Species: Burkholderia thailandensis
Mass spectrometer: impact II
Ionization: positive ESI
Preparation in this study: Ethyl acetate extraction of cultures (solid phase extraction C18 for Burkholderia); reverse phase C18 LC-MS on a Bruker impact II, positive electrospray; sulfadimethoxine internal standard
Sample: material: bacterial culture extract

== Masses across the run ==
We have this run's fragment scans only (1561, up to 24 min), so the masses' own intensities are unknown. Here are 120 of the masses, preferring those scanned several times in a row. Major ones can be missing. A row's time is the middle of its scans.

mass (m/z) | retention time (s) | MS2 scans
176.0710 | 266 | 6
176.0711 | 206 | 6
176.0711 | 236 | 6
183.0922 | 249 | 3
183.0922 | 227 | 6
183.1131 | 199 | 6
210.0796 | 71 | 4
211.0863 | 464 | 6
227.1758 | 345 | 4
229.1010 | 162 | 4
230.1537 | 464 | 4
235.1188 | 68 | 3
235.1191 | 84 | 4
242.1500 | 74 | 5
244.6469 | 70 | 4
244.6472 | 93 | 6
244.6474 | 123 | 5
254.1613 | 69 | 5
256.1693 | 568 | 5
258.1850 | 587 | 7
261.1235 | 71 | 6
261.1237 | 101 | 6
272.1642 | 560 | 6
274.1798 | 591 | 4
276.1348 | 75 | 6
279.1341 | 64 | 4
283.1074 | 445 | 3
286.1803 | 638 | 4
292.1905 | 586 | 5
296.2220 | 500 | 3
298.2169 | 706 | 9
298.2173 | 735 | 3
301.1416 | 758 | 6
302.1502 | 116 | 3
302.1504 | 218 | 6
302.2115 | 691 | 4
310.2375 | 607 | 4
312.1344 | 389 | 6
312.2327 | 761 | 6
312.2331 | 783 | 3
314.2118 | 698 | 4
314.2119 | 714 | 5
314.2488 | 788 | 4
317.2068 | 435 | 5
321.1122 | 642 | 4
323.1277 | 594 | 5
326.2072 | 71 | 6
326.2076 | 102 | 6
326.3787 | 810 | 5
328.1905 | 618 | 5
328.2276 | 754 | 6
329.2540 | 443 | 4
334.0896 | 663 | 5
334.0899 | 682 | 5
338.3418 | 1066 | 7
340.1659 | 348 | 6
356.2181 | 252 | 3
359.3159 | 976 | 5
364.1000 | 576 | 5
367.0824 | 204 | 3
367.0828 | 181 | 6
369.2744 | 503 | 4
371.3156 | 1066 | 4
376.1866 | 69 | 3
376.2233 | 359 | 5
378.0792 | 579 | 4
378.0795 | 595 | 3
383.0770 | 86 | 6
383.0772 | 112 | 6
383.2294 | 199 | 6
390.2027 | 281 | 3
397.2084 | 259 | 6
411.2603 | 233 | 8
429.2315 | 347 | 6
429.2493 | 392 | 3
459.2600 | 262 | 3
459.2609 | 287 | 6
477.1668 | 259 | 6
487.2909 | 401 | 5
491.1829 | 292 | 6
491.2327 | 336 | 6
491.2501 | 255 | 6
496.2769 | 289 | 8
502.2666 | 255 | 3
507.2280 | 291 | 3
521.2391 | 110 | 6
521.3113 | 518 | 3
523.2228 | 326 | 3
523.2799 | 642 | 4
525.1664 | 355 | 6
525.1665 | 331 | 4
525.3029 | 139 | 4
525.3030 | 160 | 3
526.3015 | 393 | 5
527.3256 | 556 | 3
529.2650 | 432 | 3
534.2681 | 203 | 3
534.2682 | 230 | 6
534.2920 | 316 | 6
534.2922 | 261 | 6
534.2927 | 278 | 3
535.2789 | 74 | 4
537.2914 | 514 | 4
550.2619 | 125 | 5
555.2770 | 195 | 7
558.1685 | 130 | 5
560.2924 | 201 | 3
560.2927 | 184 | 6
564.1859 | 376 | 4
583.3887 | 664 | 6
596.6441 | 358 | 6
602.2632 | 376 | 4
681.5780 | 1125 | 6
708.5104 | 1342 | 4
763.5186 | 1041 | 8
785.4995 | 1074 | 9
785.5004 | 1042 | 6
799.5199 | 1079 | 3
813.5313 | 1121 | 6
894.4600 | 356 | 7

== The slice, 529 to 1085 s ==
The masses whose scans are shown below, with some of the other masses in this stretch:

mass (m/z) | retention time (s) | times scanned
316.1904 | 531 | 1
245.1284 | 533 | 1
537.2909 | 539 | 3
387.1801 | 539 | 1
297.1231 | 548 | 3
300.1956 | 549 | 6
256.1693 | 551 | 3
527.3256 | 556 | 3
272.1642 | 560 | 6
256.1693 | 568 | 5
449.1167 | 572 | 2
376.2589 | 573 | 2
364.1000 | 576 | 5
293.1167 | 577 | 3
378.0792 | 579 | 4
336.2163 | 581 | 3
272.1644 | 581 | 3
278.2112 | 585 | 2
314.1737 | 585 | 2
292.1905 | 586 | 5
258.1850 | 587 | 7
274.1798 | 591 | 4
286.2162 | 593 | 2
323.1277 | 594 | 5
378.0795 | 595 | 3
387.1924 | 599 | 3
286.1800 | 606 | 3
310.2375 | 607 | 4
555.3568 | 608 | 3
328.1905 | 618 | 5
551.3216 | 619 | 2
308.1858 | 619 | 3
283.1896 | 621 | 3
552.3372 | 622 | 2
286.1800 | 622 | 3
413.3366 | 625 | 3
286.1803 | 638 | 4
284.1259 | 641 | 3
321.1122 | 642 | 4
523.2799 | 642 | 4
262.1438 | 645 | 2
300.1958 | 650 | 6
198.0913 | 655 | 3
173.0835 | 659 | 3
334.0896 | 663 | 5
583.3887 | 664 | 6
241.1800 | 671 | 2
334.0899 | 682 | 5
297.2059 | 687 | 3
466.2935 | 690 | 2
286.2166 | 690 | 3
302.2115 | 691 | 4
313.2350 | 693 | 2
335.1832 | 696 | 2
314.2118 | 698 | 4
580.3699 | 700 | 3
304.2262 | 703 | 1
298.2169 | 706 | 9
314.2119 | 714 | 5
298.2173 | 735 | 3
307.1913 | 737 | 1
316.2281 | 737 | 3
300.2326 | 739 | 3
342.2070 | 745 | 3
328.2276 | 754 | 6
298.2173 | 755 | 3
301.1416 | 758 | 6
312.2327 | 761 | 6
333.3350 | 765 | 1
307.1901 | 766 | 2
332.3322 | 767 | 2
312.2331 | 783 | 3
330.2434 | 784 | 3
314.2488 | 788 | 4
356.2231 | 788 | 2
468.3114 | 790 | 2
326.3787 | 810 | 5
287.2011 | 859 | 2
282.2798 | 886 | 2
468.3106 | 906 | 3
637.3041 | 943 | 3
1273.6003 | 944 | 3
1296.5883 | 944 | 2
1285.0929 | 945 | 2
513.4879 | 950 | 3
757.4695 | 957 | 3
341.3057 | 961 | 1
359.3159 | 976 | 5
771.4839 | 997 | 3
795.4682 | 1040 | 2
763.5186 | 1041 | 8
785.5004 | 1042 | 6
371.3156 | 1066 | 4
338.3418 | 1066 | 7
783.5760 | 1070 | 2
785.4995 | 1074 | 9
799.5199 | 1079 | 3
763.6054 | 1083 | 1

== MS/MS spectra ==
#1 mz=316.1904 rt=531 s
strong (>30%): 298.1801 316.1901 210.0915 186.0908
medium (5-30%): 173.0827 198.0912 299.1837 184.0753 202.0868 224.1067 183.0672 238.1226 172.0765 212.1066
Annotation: Likely formula C19H25NO3 ([M+H]+, ion C19H26NO3+). Estimated probability 0.92.
Assigned peaks: 172.0765: C11H10NO+ | 173.0827: C11H11NO+• | 183.0672: C12H9NO+• | 184.0753: C12H10NO+ | 186.0908: C12H12NO+ | 198.0912: C13H12NO+ | 202.0868: C12H12NO2+ | 212.1066: C14H14NO+ | 238.1226: C16H16NO+ | 298.1801: C19H24NO2+ (loss of H2O) | 316.1901: C19H26NO3+ precursor

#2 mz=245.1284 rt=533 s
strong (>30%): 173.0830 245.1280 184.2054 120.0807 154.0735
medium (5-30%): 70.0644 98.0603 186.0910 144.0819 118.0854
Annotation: [M+H]+ of C14H16N2O2; a weak lead is cyclo(L-Phe-D-Pro), O=C1NC(Cc2ccccc2)C(=O)N2CCCC12 or something close to it. Estimated probability 0.51.
Assigned peaks: 70.0644: C4H8N+ | 98.0603: C5H8NO+ | 118.0854: C5H12NO2+ | 120.0807: C8H10N+ | 144.0819: C10H10N+ | 154.0735: C7H10N2O2+• | 173.0830: C11H11NO+• | 186.0910: C12H12NO+ (loss of C2H5NO) | 245.1280: C14H17N2O2+ precursor

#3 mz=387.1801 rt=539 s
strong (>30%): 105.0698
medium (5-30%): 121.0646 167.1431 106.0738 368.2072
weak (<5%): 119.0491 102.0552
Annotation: Tentatively Cc1ccc(C2OC3COC(c4ccc(C)cc4)OC3C(C(O)CO)O2)cc1 (C22H26O6, [M+H]+). Estimated probability 0.50.
Chance of each structure for C22H26O6 [M+H]+: Cc1ccc(C2OC3COC(c4ccc(C)cc4)OC3C(C(O)CO)O2)cc1, p=0.50 | Cc1ccc(C2OCC(C3OC(c4ccc(C)cc4)OC3C(O)CO)O2)cc1, p=0.05 | Cc1ccc(C2OCC(C(O)C(O)C3COC(c4ccc(C)cc4)O3)O2)cc1, p=0.04 | something else, p=0.41
Assigned peaks: 105.0698: C8H9+ | 119.0491: C8H7O+ | 121.0646: C8H9O+ | 167.1431: C11H19O+

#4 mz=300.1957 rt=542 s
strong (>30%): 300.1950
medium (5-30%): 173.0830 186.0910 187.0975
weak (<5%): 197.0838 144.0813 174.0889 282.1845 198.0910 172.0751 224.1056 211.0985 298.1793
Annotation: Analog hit: HMHQ | CCCCCCCc1[nH]c2ccccc2c(=O)c1C | [M+H]+ | delta +42.0106 | +C2H2O. Ion C19H26NO2+, neutral C19H25NO2. Treat the relationship as a lead only.
Assigned peaks: 144.0813: C10H10N+ | 172.0751: C11H10NO+ | 173.0830: C11H11NO+• | 186.0910: C12H12NO+ | 300.1950: C19H26NO2+ precursor

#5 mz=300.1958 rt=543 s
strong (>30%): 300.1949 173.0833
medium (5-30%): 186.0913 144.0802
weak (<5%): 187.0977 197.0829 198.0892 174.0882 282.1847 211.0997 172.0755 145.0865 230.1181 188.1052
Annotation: Likely formula C19H25NO2 ([M+H]+, ion C19H26NO2+). Estimated probability 1.00.
Assigned peaks: 144.0802: C10H10N+ | 172.0755: C11H10NO+ | 173.0833: C11H11NO+• | 186.0913: C12H12NO+ | 197.0829: C13H11NO+• | 230.1181: C14H16NO2+ (loss of C5H10) | 282.1847: C19H24NO+ (loss of H2O) | 300.1949: C19H26NO2+ precursor

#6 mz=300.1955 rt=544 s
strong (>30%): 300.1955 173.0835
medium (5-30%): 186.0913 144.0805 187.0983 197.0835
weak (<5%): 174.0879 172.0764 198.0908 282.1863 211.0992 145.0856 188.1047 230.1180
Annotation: Likely formula C19H25NO2 ([M+H]+, ion C19H26NO2+). Estimated probability 0.99.
Assigned peaks: 144.0805: C10H10N+ | 172.0764: C11H10NO+ | 173.0835: C11H11NO+• | 186.0913: C12H12NO+ | 187.0983: C12H13NO+• | 197.0835: C13H11NO+• | 198.0908: C13H12NO+ | 230.1180: C14H16NO2+ (loss of C5H10) | 282.1863: C19H24NO+ (loss of H2O) | 300.1955: C19H26NO2+ precursor

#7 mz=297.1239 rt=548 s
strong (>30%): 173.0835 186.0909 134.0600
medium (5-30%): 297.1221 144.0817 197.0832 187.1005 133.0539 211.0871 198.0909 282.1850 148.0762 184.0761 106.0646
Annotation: Best formula C17H16N2O3 as [M+H]+; not identified further.
Assigned peaks: 106.0646: C7H8N+ | 134.0600: C8H8NO+ | 144.0817: C10H10N+ | 148.0762: C9H10NO+ | 173.0835: C11H11NO+• | 184.0761: C12H10NO+ | 186.0909: C12H12NO+ | 187.1005: C12H13NO+• | 197.0832: C13H11NO+• | 198.0909: C13H12NO+ (loss of C4H5NO2) | 211.0871: C13H11N2O+ (loss of C4H6O2) | 297.1221: C17H17N2O3+ precursor

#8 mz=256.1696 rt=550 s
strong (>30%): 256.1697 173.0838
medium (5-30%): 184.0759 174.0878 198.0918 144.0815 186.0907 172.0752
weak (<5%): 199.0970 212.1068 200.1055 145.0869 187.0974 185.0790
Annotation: Composition C17H22NO+; not identified further. Estimated probability 1.00.
Assigned peaks: 144.0815: C10H10N+ | 172.0752: C11H10NO+ (loss of C6H12) | 173.0838: C11H11NO+• | 184.0759: C12H10NO+ (loss of C5H12) | 186.0907: C12H12NO+ (loss of C5H10) | 198.0918: C13H12NO+ (loss of C4H10) | 212.1068: C14H14NO+ (loss of C3H8) | 256.1697: C17H22NO+ precursor

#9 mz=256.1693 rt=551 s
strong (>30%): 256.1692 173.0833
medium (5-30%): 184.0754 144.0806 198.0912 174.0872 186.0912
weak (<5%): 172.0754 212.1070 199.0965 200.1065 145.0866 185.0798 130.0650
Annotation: Composition C17H22NO+; not identified further. Estimated probability 1.00. Class: Quinolines and derivatives.
Assigned peaks: 130.0650: C9H8N+ | 144.0806: C10H10N+ | 172.0754: C11H10NO+ (loss of C6H12) | 173.0833: C11H11NO+• | 184.0754: C12H10NO+ (loss of C5H12) | 186.0912: C12H12NO+ (loss of C5H10) | 198.0912: C13H12NO+ (loss of C4H10) | 200.1065: C13H14NO+ (loss of C4H8) | 212.1070: C14H14NO+ (loss of C3H8) | 256.1692: C17H22NO+ precursor

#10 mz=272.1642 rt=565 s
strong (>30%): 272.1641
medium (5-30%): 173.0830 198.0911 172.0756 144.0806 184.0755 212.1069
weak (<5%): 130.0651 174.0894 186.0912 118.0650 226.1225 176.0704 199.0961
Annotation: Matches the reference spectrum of HMHQ-N-oxide:db. Formula C17H21NO2, ion [M+H]+, structure CCCCC=CCc1c(C)c(O)c2ccccc2[n+]1[O-].
Assigned peaks: 118.0650: C8H8N+ | 130.0651: C9H8N+ | 144.0806: C10H10N+ | 172.0756: C11H10NO+ | 173.0830: C11H11NO+• | 176.0704: C10H10NO2+ (piece *c1c(C)c(O)c2ccccc2[n+]1[O-]) | 184.0755: C12H10NO+ (loss of C5H12O) | 186.0912: C12H12NO+ (loss of C5H10O) | 198.0911: C13H12NO+ (loss of C4H10O) | 212.1069: C14H14NO+ (loss of C3H8O) | 226.1225: C15H16NO+ (loss of C2H6O) | 272.1641: C17H22NO2+ precursor

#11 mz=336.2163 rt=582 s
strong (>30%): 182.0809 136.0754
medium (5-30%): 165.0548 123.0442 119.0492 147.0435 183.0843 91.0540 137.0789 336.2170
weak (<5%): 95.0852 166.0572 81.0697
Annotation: [M+H]+, C19H29NO4, CCCCCCCCCC(=O)NC(Cc1ccc(O)cc1)C(=O)O, C10:0 N-Acyl Tyrosine [level 2].
Assigned peaks: 81.0697: C6H9+ | 91.0540: C7H7+ benzyl/tropylium | 95.0852: C7H11+ | 119.0492: C8H7O+ | 123.0442: C7H7O2+ | 136.0754: C8H10NO+ tyrosine immonium | 147.0435: C9H7O2+ | 165.0548: C9H9O3+ (piece *C(Cc1ccc(O)cc1)C(=O)O) | 182.0809: C9H12NO3+ (piece *NC(Cc1ccc(O)cc1)C(=O)O) | 336.2170: C19H30NO4+ precursor

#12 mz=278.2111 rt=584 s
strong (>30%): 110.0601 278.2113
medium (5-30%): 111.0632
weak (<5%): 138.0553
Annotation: Composition C17H28NO2+; not identified further. Estimated probability 0.99.
Chance of each structure for C17H27NO2 [M+H]+: N-(4-hydroxyphenyl)undecanamide, CCCCCCCCCCC(=O)Nc1ccc(O)cc1, p=0.15 | something else, p=0.85
Assigned peaks: 110.0601: C6H8NO+ | 278.2113: C17H28NO2+ precursor

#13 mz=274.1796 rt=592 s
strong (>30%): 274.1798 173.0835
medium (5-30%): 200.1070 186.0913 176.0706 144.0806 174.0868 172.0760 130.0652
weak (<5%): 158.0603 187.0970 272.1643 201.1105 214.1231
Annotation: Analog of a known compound (CCCCCCCCCc1c(C)c(O)c2ccccc2[n+]1[O-]); mass difference -28.0313, -C2H4. Likely C17H23NO2, observed as [M+H]+.
Assigned peaks: 130.0652: C9H8N+ | 144.0806: C10H10N+ | 158.0603: C10H8NO+ | 172.0760: C11H10NO+ | 173.0835: C11H11NO+• | 176.0706: C10H10NO2+ (loss of C7H14) | 186.0913: C12H12NO+ (loss of C5H12O) | 200.1070: C13H14NO+ (loss of C4H10O) | 214.1231: C14H16NO+ (loss of C3H8O) | 274.1798: C17H24NO2+ precursor

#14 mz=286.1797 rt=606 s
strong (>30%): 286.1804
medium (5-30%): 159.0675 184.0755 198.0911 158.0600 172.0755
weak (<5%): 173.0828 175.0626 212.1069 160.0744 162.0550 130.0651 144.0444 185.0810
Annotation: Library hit: c1cccc2c1c(O)c(C)c(CC=CCCCCC)[n+]2[O-]; C18H23NO2; [M+H]+.
Assigned peaks: 130.0651: C9H8N+ | 144.0444: C9H6NO+ | 158.0600: C10H8NO+ | 159.0675: C10H9NO+• | 162.0550: C9H8NO2+ | 172.0755: C11H10NO+ | 173.0828: C11H11NO+• | 175.0626: C10H9NO2+• | 184.0755: C12H10NO+ | 198.0911: C13H12NO+ (loss of C5H12O) | 212.1069: C14H14NO+ (loss of C4H10O) | 286.1804: C18H24NO2+ precursor

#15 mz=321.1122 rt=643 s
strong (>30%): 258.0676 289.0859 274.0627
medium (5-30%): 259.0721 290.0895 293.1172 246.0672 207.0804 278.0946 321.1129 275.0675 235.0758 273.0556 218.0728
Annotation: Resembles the [M+H]+ spectrum of Terphenyllin (COc1cc(-c2ccc(O)cc2)c(OC)c(O)c1-c1ccc(O)cc1, m/z 339.1227); the precursor differs by -H2O. Ion formula C20H17O4+. The scaffold is a hypothesis.
Assigned peaks: 207.0804: C15H11O+ | 218.0728: C16H10O+• | 246.0672: C17H10O2+• | 258.0676: C18H10O2+• | 274.0627: C18H10O3+• | 289.0859: C19H13O3+ (loss of CH4O) | 321.1129: C20H17O4+ precursor

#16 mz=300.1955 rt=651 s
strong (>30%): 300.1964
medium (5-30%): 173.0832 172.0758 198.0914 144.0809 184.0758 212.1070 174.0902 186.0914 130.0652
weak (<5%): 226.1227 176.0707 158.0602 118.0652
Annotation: C19H25NO2, [M+H]+, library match (level 2). SMILES CCCCCCC=CCc1c(C)c(O)c2ccccc2[n+]1[O-].
Assigned peaks: 118.0652: C8H8N+ | 130.0652: C9H8N+ | 144.0809: C10H10N+ | 158.0602: C10H8NO+ | 172.0758: C11H10NO+ | 173.0832: C11H11NO+• | 176.0707: C10H10NO2+ (piece *c1c(C)c(O)c2ccccc2[n+]1[O-]) | 184.0758: C12H10NO+ | 186.0914: C12H12NO+ | 198.0914: C13H12NO+ | 212.1070: C14H14NO+ (loss of C5H12O) | 226.1227: C15H16NO+ (loss of C4H10O) | 300.1964: C19H26NO2+ precursor

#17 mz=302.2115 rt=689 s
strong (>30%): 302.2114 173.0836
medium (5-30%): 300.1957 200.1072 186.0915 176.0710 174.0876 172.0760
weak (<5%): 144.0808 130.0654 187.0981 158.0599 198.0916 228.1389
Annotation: C19H27NO2, [M+H]+, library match (level 2). SMILES CCCCCCCCCc1c(C)c(O)c2ccccc2[n+]1[O-] Stereochemistry is not determined.
Assigned peaks: 130.0654: C9H8N+ | 144.0808: C10H10N+ | 158.0599: C10H8NO+ | 172.0760: C11H10NO+ | 173.0836: C11H11NO+• | 176.0710: C10H10NO2+ (piece *c1c(C)c(O)c2ccccc2[n+]1[O-]) | 186.0915: C12H12NO+ | 200.1072: C13H14NO+ | 228.1389: C15H18NO+ (loss of C4H10O) | 302.2114: C19H28NO2+ precursor

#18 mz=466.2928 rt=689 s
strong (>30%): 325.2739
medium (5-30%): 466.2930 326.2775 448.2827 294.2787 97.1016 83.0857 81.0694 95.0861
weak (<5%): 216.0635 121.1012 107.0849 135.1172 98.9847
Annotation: LPE 17:1, C22H44NO7P, [M+H]+; lysophosphatidylethanolamine by its class-specific fragments. The chain is known only by its carbons and double bonds.
Assigned peaks: 81.0694: C6H9+ | 83.0857: C6H11+ | 95.0861: C7H11+ | 97.1016: C7H13+ | 107.0849: C8H11+ | 121.1012: C9H13+ | 135.1172: C10H15+ | 216.0635: C5H15NO6P+ | 294.2787: C19H36NO+ | 325.2739: C20H37O3+ | 448.2827: C22H43NO6P+ (loss of H2O) | 466.2930: C22H45NO7P+ precursor

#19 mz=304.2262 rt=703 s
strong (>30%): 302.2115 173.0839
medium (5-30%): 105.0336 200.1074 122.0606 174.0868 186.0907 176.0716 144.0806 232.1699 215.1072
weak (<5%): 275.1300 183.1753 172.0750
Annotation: Ion formula probably C19H30NO2+.

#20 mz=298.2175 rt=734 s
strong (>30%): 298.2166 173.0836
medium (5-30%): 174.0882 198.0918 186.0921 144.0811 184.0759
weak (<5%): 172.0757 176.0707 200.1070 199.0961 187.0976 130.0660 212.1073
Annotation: Likely formula C20H27NO ([M+H]+, ion C20H28NO+). Estimated probability 0.97.
Chance of each structure for C20H27NO [M+H]+: 2-dec-2-enyl-3-methyl-1H-quinolin-4-one, CCCCCCCC=CCc1[nH]c2ccccc2c(=O)c1C (in silico), p=0.08 | 3-ethyl-2-non-2-enyl-1H-quinolin-4-one, CCCCCCC=CCc1[nH]c2ccccc2c(=O)c1CC, p=0.07 | 1,3-dimethyl-2-[(E)-non-2-enyl]quinolin-4-one, CCCCCCC=CCc1c(C)c(=O)c2ccccc2n1C, p=0.04 | something else, p=0.81
Assigned peaks: 144.0811: C10H10N+ | 172.0757: C11H10NO+ | 173.0836: C11H11NO+• | 184.0759: C12H10NO+ | 186.0921: C12H12NO+ | 198.0918: C13H12NO+ | 200.1070: C13H14NO+ (loss of C7H14) | 298.2166: C20H28NO+ precursor

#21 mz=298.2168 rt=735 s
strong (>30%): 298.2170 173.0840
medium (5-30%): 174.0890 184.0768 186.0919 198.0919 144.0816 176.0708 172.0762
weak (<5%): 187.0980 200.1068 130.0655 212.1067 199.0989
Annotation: Likely formula C20H27NO ([M+H]+, ion C20H28NO+). Estimated probability 0.97. Class: Quinolines and derivatives.
Chance of each structure for C20H27NO [M+H]+: 2-dec-2-enyl-3-methyl-1H-quinolin-4-one, CCCCCCCC=CCc1[nH]c2ccccc2c(=O)c1C (in silico), p=0.08 | 3-ethyl-2-non-2-enyl-1H-quinolin-4-one, CCCCCCC=CCc1[nH]c2ccccc2c(=O)c1CC, p=0.07 | 1,3-dimethyl-2-[(E)-non-2-enyl]quinolin-4-one, CCCCCCC=CCc1c(C)c(=O)c2ccccc2n1C, p=0.04 | something else, p=0.81
Assigned peaks: 130.0655: C9H8N+ | 144.0816: C10H10N+ | 172.0762: C11H10NO+ | 173.0840: C11H11NO+• | 184.0768: C12H10NO+ | 186.0919: C12H12NO+ | 198.0919: C13H12NO+ | 200.1068: C13H14NO+ (loss of C7H14) | 212.1067: C14H14NO+ (loss of C6H14) | 298.2170: C20H28NO+ precursor

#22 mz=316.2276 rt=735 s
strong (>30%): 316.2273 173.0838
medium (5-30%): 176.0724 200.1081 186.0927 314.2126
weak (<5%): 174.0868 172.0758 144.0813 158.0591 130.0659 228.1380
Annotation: Level 3: related to the [M+H]+ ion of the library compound, CCCCCCCCCc1c(C)c(O)c2ccccc2[n+]1[O-], with +CH2 (+14.0157 Da). Likely C20H29NO2, observed as [M+H]+. Likely change: one more CH2 (methylated form or homolog). The scaffold is a hypothesis.
Assigned peaks: 130.0659: C9H8N+ | 144.0813: C10H10N+ | 172.0758: C11H10NO+ | 173.0838: C11H11NO+• | 186.0927: C12H12NO+ | 200.1081: C13H14NO+ | 228.1380: C15H18NO+ (loss of C5H12O) | 316.2273: C20H30NO2+ precursor

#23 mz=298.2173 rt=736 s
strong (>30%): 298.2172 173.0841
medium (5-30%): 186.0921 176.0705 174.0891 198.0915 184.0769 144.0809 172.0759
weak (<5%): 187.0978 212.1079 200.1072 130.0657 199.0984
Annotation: Elutes with scan 22, and the two masses fit one molecule, C20H29NO2, as [M+H]+ there and [M+H-H2O]+ here. So this ion is probably C20H28NO+.
Chance of each structure for C20H27NO [M+H]+: 2-dec-2-enyl-3-methyl-1H-quinolin-4-one, CCCCCCCC=CCc1[nH]c2ccccc2c(=O)c1C (in silico), p=0.08 | 3-ethyl-2-non-2-enyl-1H-quinolin-4-one, CCCCCCC=CCc1[nH]c2ccccc2c(=O)c1CC, p=0.07 | 1,3-dimethyl-2-[(E)-non-2-enyl]quinolin-4-one, CCCCCCC=CCc1c(C)c(=O)c2ccccc2n1C, p=0.04 | something else, p=0.81
Assigned peaks: 144.0809: C10H10N+ | 172.0759: C11H10NO+ | 173.0841: C11H11NO+• | 184.0769: C12H10NO+ | 186.0921: C12H12NO+ | 198.0915: C13H12NO+ | 212.1079: C14H14NO+ (loss of C6H14) | 298.2172: C20H28NO+ precursor

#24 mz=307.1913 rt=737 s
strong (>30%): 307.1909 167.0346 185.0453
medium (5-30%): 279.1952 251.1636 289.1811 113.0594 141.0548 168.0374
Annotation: Ion formula probably C18H27O4+. Estimated probability 0.60.
Chance of each structure for C18H26O4 [M+H]+: Iso-malleicyprol, CCCCCCCC=C(C)C(=O)c1cc(C2(O)CC2)oc1O, p=0.08 | 1-(2-hydroxy-5-propanoylfuran-3-yl)-2-methyldec-2-en-1-one, CCCCCCCC=C(C)C(=O)c1cc(C(=O)CC)oc1O, p=0.08 | something else, p=0.84
Assigned peaks: 113.0594: C6H9O2+ | 141.0548: C7H9O3+ | 167.0346: C8H7O4+ | 251.1636: C15H23O3+ (loss of C3H4O) | 279.1952: C17H27O3+ (loss of CO) | 289.1811: C18H25O3+ (loss of H2O) | 307.1909: C18H27O4+ precursor

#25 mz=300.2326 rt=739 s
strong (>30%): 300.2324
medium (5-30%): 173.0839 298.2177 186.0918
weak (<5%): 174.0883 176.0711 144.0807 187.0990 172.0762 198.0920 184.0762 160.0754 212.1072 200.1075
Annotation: Likely formula C20H29NO ([M+H]+, ion C20H30NO+). Estimated probability 0.99. Class: Quinolines and derivatives.
Chance of each structure for C20H29NO [M+H]+: 2-decyl-3-methyl-1H-quinolin-4-one, CCCCCCCCCCc1[nH]c2ccccc2c(=O)c1C (in silico), p=0.19 | 2-Undecyl-4(1H)-quinolinone, CCCCCCCCCCCc1cc(=O)c2ccccc2[nH]1, p=0.04 | CCCCCCCCCCc1cc(OC)c2ccccc2n1, p=0.04 | 2-(6,7-dimethyloctyl)-3-methyl-1H-quinolin-4-one, Cc1c(CCCCCC(C)C(C)C)[nH]c2ccccc2c1=O, p=0.04 | 1-methyl-2-n-decylquinolin-4(1h)-one, CCCCCCCCCCc1cc(=O)c2ccccc2n1C, p=0.03 | something else, p=0.66
Assigned peaks: 144.0807: C10H10N+ | 160.0754: C10H10NO+ | 172.0762: C11H10NO+ | 173.0839: C11H11NO+• | 186.0918: C12H12NO+ | 300.2324: C20H30NO+ precursor

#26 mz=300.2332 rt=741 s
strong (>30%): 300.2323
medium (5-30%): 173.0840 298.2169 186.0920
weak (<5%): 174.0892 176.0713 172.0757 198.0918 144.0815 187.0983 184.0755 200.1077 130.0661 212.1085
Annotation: Likely formula C20H29NO ([M+H]+, ion C20H30NO+). Estimated probability 0.99.
Chance of each structure for C20H29NO [M+H]+: 2-decyl-3-methyl-1H-quinolin-4-one, CCCCCCCCCCc1[nH]c2ccccc2c(=O)c1C (in silico), p=0.19 | 2-Undecyl-4(1H)-quinolinone, CCCCCCCCCCCc1cc(=O)c2ccccc2[nH]1, p=0.04 | CCCCCCCCCCc1cc(OC)c2ccccc2n1, p=0.04 | 2-(6,7-dimethyloctyl)-3-methyl-1H-quinolin-4-one, Cc1c(CCCCCC(C)C(C)C)[nH]c2ccccc2c1=O, p=0.04 | 1-methyl-2-n-decylquinolin-4(1h)-one, CCCCCCCCCCc1cc(=O)c2ccccc2n1C, p=0.03 | something else, p=0.66
Assigned peaks: 130.0661: C9H8N+ | 144.0815: C10H10N+ | 172.0757: C11H10NO+ | 173.0840: C11H11NO+• | 186.0920: C12H12NO+ | 200.1077: C13H14NO+ | 300.2323: C20H30NO+ precursor

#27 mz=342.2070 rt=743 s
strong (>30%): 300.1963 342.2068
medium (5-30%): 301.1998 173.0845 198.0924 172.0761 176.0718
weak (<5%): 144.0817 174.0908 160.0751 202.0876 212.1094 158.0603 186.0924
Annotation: Composition C21H28NO3+; not identified further. Estimated probability 0.94. Class: Quinolines and derivatives.
Assigned peaks: 172.0761: C11H10NO+ | 176.0718: C10H10NO2+ | 198.0924: C13H12NO+ | 300.1963: C19H26NO2+ (loss of C2H2O) | 342.2068: C21H28NO3+ precursor

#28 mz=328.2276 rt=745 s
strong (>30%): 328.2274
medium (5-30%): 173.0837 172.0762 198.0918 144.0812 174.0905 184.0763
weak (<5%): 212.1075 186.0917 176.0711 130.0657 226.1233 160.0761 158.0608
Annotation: Ion C21H30NO2+; neutral C21H29NO2, RDBE 8; structure open.
Assigned peaks: 130.0657: C9H8N+ | 144.0812: C10H10N+ | 158.0608: C10H8NO+ | 160.0761: C10H10NO+ | 172.0762: C11H10NO+ | 173.0837: C11H11NO+• | 174.0905: C11H12NO+ | 176.0711: C10H10NO2+ | 184.0763: C12H10NO+ | 186.0917: C12H12NO+ | 198.0918: C13H12NO+ | 212.1075: C14H14NO+ | 226.1233: C15H16NO+ | 328.2274: C21H30NO2+ precursor

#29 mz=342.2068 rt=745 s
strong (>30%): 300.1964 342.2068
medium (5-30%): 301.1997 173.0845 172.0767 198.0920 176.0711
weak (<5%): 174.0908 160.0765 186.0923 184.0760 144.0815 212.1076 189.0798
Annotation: Composition C21H28NO3+; not identified further. Estimated probability 0.94. Class: Quinolines and derivatives.
Assigned peaks: 172.0767: C11H10NO+ | 173.0845: C11H11NO+• | 176.0711: C10H10NO2+ | 198.0920: C13H12NO+ | 300.1964: C19H26NO2+ (loss of C2H2O) | 342.2068: C21H28NO3+ precursor

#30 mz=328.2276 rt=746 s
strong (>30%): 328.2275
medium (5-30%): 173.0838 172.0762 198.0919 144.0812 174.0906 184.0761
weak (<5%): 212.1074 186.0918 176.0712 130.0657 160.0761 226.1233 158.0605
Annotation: C21H30NO2+ fits the precursor's mass; [M+H]+ of C21H29NO2. Structure not assigned.
Assigned peaks: 130.0657: C9H8N+ | 144.0812: C10H10N+ | 158.0605: C10H8NO+ | 160.0761: C10H10NO+ | 172.0762: C11H10NO+ | 173.0838: C11H11NO+• | 174.0906: C11H12NO+ | 176.0712: C10H10NO2+ | 184.0761: C12H10NO+ | 186.0918: C12H12NO+ | 198.0919: C13H12NO+ | 212.1074: C14H14NO+ | 226.1233: C15H16NO+ | 328.2275: C21H30NO2+ precursor

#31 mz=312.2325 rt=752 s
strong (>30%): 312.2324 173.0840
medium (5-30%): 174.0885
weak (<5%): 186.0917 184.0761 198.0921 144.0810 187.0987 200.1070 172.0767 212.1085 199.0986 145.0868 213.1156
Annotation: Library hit: CCCCCCCCC=CCc1[nH]c2ccccc2c(=O)c1C; C21H29NO; [M+H]+. Branching and double-bond position are not determined by this spectrum.
Assigned peaks: 144.0810: C10H10N+ | 172.0767: C11H10NO+ | 173.0840: C11H11NO+• | 184.0761: C12H10NO+ | 186.0917: C12H12NO+ | 198.0921: C13H12NO+ | 200.1070: C13H14NO+ | 212.1085: C14H14NO+ | 312.2324: C21H30NO+ precursor

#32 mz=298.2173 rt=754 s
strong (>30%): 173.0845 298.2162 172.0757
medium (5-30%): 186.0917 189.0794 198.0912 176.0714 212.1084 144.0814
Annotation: Likely formula C20H27NO ([M+H]+, ion C20H28NO+). Estimated probability 0.97.
Chance of each structure for C20H27NO [M+H]+: 3-ethyl-2-non-1-enyl-1H-quinolin-4-one, CCCCCCCC=Cc1[nH]c2ccccc2c(=O)c1CC, p=0.11 | 1,3-dimethyl-2-[(E)-non-2-enyl]quinolin-4-one, CCCCCCC=CCc1c(C)c(=O)c2ccccc2n1C, p=0.07 | 2-dec-2-enyl-3-methyl-1H-quinolin-4-one, CCCCCCCC=CCc1[nH]c2ccccc2c(=O)c1C (in silico), p=0.06 | 2-[(E)-dec-1-enyl]-1-methylquinolin-4-one, CCCCCCCCC=Cc1cc(=O)c2ccccc2n1C, p=0.04 | something else, p=0.72
Assigned peaks: 144.0814: C10H10N+ | 172.0757: C11H10NO+ | 173.0845: C11H11NO+• | 186.0917: C12H12NO+ | 198.0912: C13H12NO+ | 212.1084: C14H14NO+ (loss of C6H14) | 298.2162: C20H28NO+ precursor

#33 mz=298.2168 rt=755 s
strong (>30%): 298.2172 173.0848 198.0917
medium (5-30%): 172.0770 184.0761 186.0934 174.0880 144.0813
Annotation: Formula only (level 4): C20H27NO, [M+H]+.
Assigned peaks: 144.0813: C10H10N+ | 172.0770: C11H10NO+ | 173.0848: C11H11NO+• | 184.0761: C12H10NO+ | 198.0917: C13H12NO+ | 298.2172: C20H28NO+ precursor

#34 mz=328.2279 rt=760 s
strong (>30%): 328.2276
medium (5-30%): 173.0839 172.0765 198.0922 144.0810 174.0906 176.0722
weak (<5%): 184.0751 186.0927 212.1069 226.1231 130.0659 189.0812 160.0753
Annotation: Formula only (level 4): C21H29NO2, [M+H]+.
Assigned peaks: 130.0659: C9H8N+ | 144.0810: C10H10N+ | 160.0753: C10H10NO+ | 172.0765: C11H10NO+ | 173.0839: C11H11NO+• | 174.0906: C11H12NO+ | 176.0722: C10H10NO2+ | 184.0751: C12H10NO+ | 186.0927: C12H12NO+ | 198.0922: C13H12NO+ | 212.1069: C14H14NO+ | 226.1231: C15H16NO+ | 328.2276: C21H30NO2+ precursor

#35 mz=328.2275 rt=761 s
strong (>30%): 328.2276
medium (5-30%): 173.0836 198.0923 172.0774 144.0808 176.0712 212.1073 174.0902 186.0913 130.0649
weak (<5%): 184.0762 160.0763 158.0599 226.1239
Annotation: Likely formula C21H29NO2 ([M+H]+, ion C21H30NO2+). Estimated probability 0.94.
Chance of each structure for C21H29NO2 [M+H]+: CCCCCCCCC=CCc1c(C)c(O)c2ccccc2[n+]1[O-] (in silico), p=0.13 | something else, p=0.87
Assigned peaks: 130.0649: C9H8N+ | 144.0808: C10H10N+ | 158.0599: C10H8NO+ | 160.0763: C10H10NO+ | 173.0836: C11H11NO+• | 176.0712: C10H10NO2+ | 184.0762: C12H10NO+ | 186.0913: C12H12NO+ | 198.0923: C13H12NO+ | 212.1073: C14H14NO+ | 226.1239: C15H16NO+ | 328.2276: C21H30NO2+ precursor

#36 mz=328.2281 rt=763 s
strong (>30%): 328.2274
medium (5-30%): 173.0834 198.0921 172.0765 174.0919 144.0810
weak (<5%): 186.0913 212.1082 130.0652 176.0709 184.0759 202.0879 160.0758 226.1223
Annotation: Likely formula C21H29NO2 ([M+H]+, ion C21H30NO2+). Estimated probability 0.87. Class: Quinolines and derivatives.
Chance of each structure for C21H29NO2 [M+H]+: 1-hydroxy-3-methyl-2-[(E)-undec-2-enyl]quinolin-4-one, CCCCCCCCC=CCc1c(C)c(=O)c2ccccc2n1O, p=0.45 | something else, p=0.55
Assigned peaks: 130.0652: C9H8N+ | 144.0810: C10H10N+ | 160.0758: C10H10NO+ | 172.0765: C11H10NO+ | 173.0834: C11H11NO+• | 174.0919: C11H12NO+ | 176.0709: C10H10NO2+ | 184.0759: C12H10NO+ | 186.0913: C12H12NO+ | 198.0921: C13H12NO+ | 202.0879: C12H12NO2+ | 212.1082: C14H14NO+ | 226.1223: C15H16NO+ | 328.2274: C21H30NO2+ precursor

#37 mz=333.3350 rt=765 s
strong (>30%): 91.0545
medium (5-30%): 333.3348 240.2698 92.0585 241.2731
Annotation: [M]+ of C23H42N; probably Benzyl-dimethyl-tetradecylammonium, CCCCCCCCCCCCCC[N+](C)(C)Cc1ccccc1 or a near isomer. The selected precursor is its M+1 isotope peak. Estimated probability 0.86.

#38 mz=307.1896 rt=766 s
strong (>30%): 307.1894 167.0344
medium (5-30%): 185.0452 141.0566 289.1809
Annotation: Likely formula C18H26O4 ([M+H]+, ion C18H27O4+). Estimated probability 0.74.
Chance of each structure for C18H26O4 [M+H]+: 4-(8-methylnonoxycarbonyl)benzoic acid, CC(C)CCCCCCCOC(=O)c1ccc(C(=O)O)cc1, p=0.07 | dipentyl benzene-1,4-dicarboxylate, CCCCCOC(=O)c1ccc(C(=O)OCCCCC)cc1, p=0.03 | something else, p=0.90
Assigned peaks: 167.0344: C8H7O4+ | 289.1809: C18H25O3+ (loss of H2O) | 307.1894: C18H27O4+ precursor

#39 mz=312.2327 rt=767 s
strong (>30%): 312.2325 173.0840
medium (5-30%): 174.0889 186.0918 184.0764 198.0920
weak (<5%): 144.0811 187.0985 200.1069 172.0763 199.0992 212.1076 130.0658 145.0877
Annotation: C21H29NO, [M+H]+, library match (level 2). SMILES CCCCCCCCC=CCc1[nH]c2ccccc2c(=O)c1C Chain isomers are possible.
Assigned peaks: 130.0658: C9H8N+ | 144.0811: C10H10N+ | 172.0763: C11H10NO+ | 173.0840: C11H11NO+• | 184.0764: C12H10NO+ | 186.0918: C12H12NO+ | 198.0920: C13H12NO+ | 200.1069: C13H14NO+ | 212.1076: C14H14NO+ | 312.2325: C21H30NO+ precursor

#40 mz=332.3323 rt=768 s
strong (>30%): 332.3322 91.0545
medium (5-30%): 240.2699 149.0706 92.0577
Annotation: Benzyl-dimethyl-tetradecylammonium, CCCCCCCCCCCCCC[N+](C)(C)Cc1ccccc1 or a close isomer (C23H42N, [M]+). Estimated probability 0.97.
Assigned peaks: 91.0545: C7H7+ | 240.2699: C16H34N+ (loss of C7H8) | 332.3322: C23H42N+ precursor

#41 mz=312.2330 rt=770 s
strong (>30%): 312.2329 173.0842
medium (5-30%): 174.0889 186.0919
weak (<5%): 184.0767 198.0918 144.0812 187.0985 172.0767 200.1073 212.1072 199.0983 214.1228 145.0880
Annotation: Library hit: CCCCCCCCC=CCc1[nH]c2ccccc2c(=O)c1C; C21H29NO; [M+H]+. Chain isomers are possible.
Assigned peaks: 144.0812: C10H10N+ | 172.0767: C11H10NO+ | 173.0842: C11H11NO+• | 184.0767: C12H10NO+ | 186.0919: C12H12NO+ | 198.0918: C13H12NO+ | 200.1073: C13H14NO+ | 212.1072: C14H14NO+ | 214.1228: C14H16NO+ (loss of C7H14) | 312.2329: C21H30NO+ precursor

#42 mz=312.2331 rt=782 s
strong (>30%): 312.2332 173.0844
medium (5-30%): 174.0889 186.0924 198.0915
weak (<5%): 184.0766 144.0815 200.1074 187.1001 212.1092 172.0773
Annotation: [M+H]+ of C21H29NO; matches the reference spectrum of CCCCCCCCC=CCc1[nH]c2ccccc2c(=O)c1C. Chain isomers are possible.
Assigned peaks: 144.0815: C10H10N+ | 172.0773: C11H10NO+ | 173.0844: C11H11NO+• | 184.0766: C12H10NO+ | 186.0924: C12H12NO+ | 198.0915: C13H12NO+ | 200.1074: C13H14NO+ | 312.2332: C21H30NO+ precursor

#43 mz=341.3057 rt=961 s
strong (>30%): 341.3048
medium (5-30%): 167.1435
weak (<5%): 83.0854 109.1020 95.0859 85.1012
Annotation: Likely formula C21H40O3 ([M+H]+, ion C21H41O3+). Estimated probability 0.77.
Chance of each structure for C21H40O3 [M+H]+: Glycidyl stearate, CCCCCCCCCCCCCCCCCC(=O)OCC1CO1, p=0.23 | something else, p=0.77
Assigned peaks: 83.0854: C6H11+ | 85.1012: C6H13+ | 95.0859: C7H11+ | 109.1020: C8H13+ | 167.1435: C11H19O+ | 341.3048: C21H41O3+ precursor

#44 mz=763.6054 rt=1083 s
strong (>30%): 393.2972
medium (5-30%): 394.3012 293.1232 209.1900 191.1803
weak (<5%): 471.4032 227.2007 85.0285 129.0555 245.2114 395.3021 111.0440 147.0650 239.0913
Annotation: Tentatively Di(2-ethylhexyl) adipate, CCCCC(CC)COC(=O)CCCCC(=O)OCC(CC)CCCC (C22H42O4, [2M+Na]+). Estimated probability 0.65. Class: Fatty Acyls. Another ion of the same compound would help confirm this.
Assigned peaks: 191.1803: C14H23+ | 209.1900: C14H25O+ | 227.2007: C14H27O2+ | 393.2972: C22H42NaO4+ | 471.4032: C28H55O5+

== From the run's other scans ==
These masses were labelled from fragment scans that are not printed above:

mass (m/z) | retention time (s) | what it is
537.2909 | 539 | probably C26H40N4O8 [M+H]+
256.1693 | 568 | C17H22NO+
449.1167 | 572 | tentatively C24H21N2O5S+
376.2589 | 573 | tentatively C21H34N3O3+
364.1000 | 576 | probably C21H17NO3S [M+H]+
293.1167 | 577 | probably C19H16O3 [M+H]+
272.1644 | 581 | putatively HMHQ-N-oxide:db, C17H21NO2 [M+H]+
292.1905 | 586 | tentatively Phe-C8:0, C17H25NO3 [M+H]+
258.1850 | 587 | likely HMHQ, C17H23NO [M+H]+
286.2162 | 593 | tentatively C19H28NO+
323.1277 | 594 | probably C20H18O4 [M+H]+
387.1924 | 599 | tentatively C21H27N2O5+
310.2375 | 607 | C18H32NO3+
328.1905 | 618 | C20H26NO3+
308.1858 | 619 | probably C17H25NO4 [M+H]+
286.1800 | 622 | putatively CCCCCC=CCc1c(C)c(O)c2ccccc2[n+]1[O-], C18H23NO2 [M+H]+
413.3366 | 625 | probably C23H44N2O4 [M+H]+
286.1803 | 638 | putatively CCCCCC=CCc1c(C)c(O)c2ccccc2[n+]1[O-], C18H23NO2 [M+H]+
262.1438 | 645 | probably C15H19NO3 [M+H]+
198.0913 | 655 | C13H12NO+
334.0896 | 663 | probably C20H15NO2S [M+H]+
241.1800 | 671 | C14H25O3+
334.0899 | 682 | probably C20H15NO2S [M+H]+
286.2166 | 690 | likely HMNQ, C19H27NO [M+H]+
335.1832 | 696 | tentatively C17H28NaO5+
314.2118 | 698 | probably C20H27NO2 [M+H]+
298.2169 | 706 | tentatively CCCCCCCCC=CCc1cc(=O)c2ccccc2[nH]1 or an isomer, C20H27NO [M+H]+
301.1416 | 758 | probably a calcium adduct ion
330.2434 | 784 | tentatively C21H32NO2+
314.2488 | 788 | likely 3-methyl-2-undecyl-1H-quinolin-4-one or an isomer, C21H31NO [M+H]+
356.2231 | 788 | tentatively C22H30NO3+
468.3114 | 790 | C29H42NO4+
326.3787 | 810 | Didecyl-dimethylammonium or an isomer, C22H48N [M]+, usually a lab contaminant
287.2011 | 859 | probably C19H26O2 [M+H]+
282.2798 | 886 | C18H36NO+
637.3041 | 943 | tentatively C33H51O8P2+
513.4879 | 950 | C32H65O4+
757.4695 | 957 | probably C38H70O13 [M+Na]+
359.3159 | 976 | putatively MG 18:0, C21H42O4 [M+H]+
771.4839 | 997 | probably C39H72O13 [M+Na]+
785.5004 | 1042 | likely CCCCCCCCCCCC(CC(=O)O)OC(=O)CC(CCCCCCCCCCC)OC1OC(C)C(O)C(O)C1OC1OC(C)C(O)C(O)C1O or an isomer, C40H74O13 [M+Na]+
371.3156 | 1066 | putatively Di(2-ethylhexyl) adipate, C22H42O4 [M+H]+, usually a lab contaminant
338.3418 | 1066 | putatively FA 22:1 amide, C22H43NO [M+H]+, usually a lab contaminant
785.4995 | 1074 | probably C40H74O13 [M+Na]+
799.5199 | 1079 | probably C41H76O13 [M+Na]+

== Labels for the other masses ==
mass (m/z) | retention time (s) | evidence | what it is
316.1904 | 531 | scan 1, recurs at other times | probably C19H25NO3 [M+H]+ (perhaps background, or a peak's tail)
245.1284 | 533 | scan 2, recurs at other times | tentatively cyclo(L-Phe-D-Pro) or an isomer, C14H16N2O2 [M+H]+ (perhaps background, or a peak's tail)
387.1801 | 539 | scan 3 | tentatively Cc1ccc(C2OC3COC(c4ccc(C)cc4)OC3C(C(O)CO)O2)cc1, C22H26O6 [M+H]+
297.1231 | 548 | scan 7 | probably C17H16N2O3 [M+H]+
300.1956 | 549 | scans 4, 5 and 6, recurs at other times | probably C19H25NO2 [M+H]+ (perhaps background, or a peak's tail)
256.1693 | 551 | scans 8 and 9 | C17H22NO+
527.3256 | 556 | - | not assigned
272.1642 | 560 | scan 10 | putatively HMHQ-N-oxide:db, C17H21NO2 [M+H]+
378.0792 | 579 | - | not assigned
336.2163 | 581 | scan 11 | putatively C10:0 N-Acyl Tyrosine, C19H29NO4 [M+H]+
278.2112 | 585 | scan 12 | C17H28NO2+
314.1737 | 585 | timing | probably [M+Na]+ of the molecule that gives 292.1905 (tentatively Phe-C8:0)
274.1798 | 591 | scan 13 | probably C17H23NO2 [M+H]+
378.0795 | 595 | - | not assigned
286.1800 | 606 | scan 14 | putatively CCCCCC=CCc1c(C)c(O)c2ccccc2[n+]1[O-], C18H23NO2 [M+H]+
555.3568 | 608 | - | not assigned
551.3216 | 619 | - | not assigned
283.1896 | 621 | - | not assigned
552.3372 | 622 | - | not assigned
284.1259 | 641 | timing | probably [M+Na]+ of the molecule that gives 262.1438 (C15H19NO3)
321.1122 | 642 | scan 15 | C20H17O4+
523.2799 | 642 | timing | probably [2M+H]+ of the molecule that gives 262.1438 (C15H19NO3)
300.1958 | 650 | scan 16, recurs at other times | putatively CCCCCCC=CCc1c(C)c(O)c2ccccc2[n+]1[O-], C19H25NO2 [M+H]+ (perhaps background, or a peak's tail)
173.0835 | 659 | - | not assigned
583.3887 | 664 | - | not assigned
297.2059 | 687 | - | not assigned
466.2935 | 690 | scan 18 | LPE 17:1, C22H44NO7P [M+H]+
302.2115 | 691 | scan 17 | putatively CCCCCCCCCc1c(C)c(O)c2ccccc2[n+]1[O-], C19H27NO2 [M+H]+
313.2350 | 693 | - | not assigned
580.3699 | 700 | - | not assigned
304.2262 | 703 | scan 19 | tentatively C19H30NO2+
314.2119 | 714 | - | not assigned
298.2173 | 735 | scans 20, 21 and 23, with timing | probably [M+H-H2O]+ of the molecule that gives 316.2281 (C20H29NO2)
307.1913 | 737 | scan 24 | tentatively C18H27O4+
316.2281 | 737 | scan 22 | probably C20H29NO2 [M+H]+
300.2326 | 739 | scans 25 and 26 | probably C20H29NO [M+H]+
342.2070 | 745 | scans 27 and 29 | C21H28NO3+
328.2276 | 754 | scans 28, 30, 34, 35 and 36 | probably C21H29NO2 [M+H]+
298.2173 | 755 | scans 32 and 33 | probably C20H27NO [M+H]+
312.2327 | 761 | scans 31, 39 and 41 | putatively CCCCCCCCC=CCc1[nH]c2ccccc2c(=O)c1C or an isomer, C21H29NO [M+H]+
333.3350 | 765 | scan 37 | perhaps an isotope peak of C23H42N+
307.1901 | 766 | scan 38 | probably C18H26O4 [M+H]+
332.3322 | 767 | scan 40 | Benzyl-dimethyl-tetradecylammonium or an isomer, C23H42N [M]+, usually a lab contaminant
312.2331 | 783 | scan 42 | putatively CCCCCCCCC=CCc1[nH]c2ccccc2c(=O)c1C or an isomer, C21H29NO [M+H]+
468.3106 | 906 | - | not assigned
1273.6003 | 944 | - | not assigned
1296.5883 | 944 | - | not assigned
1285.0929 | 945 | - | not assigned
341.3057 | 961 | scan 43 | probably C21H40O3 [M+H]+
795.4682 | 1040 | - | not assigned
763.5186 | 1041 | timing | probably [M+H]+ of the molecule that gives 785.5004 (C40H74O13)
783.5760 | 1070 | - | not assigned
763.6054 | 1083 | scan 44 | tentatively Di(2-ethylhexyl) adipate, C22H42O4 [2M+Na]+, usually a lab contaminant

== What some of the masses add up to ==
- At 586 s, 2 masses probably come from one molecule, tentatively Phe-C8:0 (C17H25NO3): 292.1905 [M+H]+ and 314.1737 [M+Na]+.
- At 645 s, 3 masses probably come from one molecule, C15H19NO3: 262.1438 [M+H]+, 284.1259 [M+Na]+ and 523.2799 [2M+H]+.
- At 737 s, 2 masses probably come from one molecule, C20H29NO2: 316.2281 [M+H]+ and 298.2173 [M+H-H2O]+.
- At 1042 s, 2 masses probably come from one molecule, likely CCCCCCCCCCCC(CC(=O)O)OC(=O)CC(CCCCCCCCCCC)OC1OC(C)C(O)C(O)C1OC1OC(C)C(O)C(O)C1O or an isomer (C40H74O13): 785.5004 [M+Na]+ and 763.5186 [M+H]+.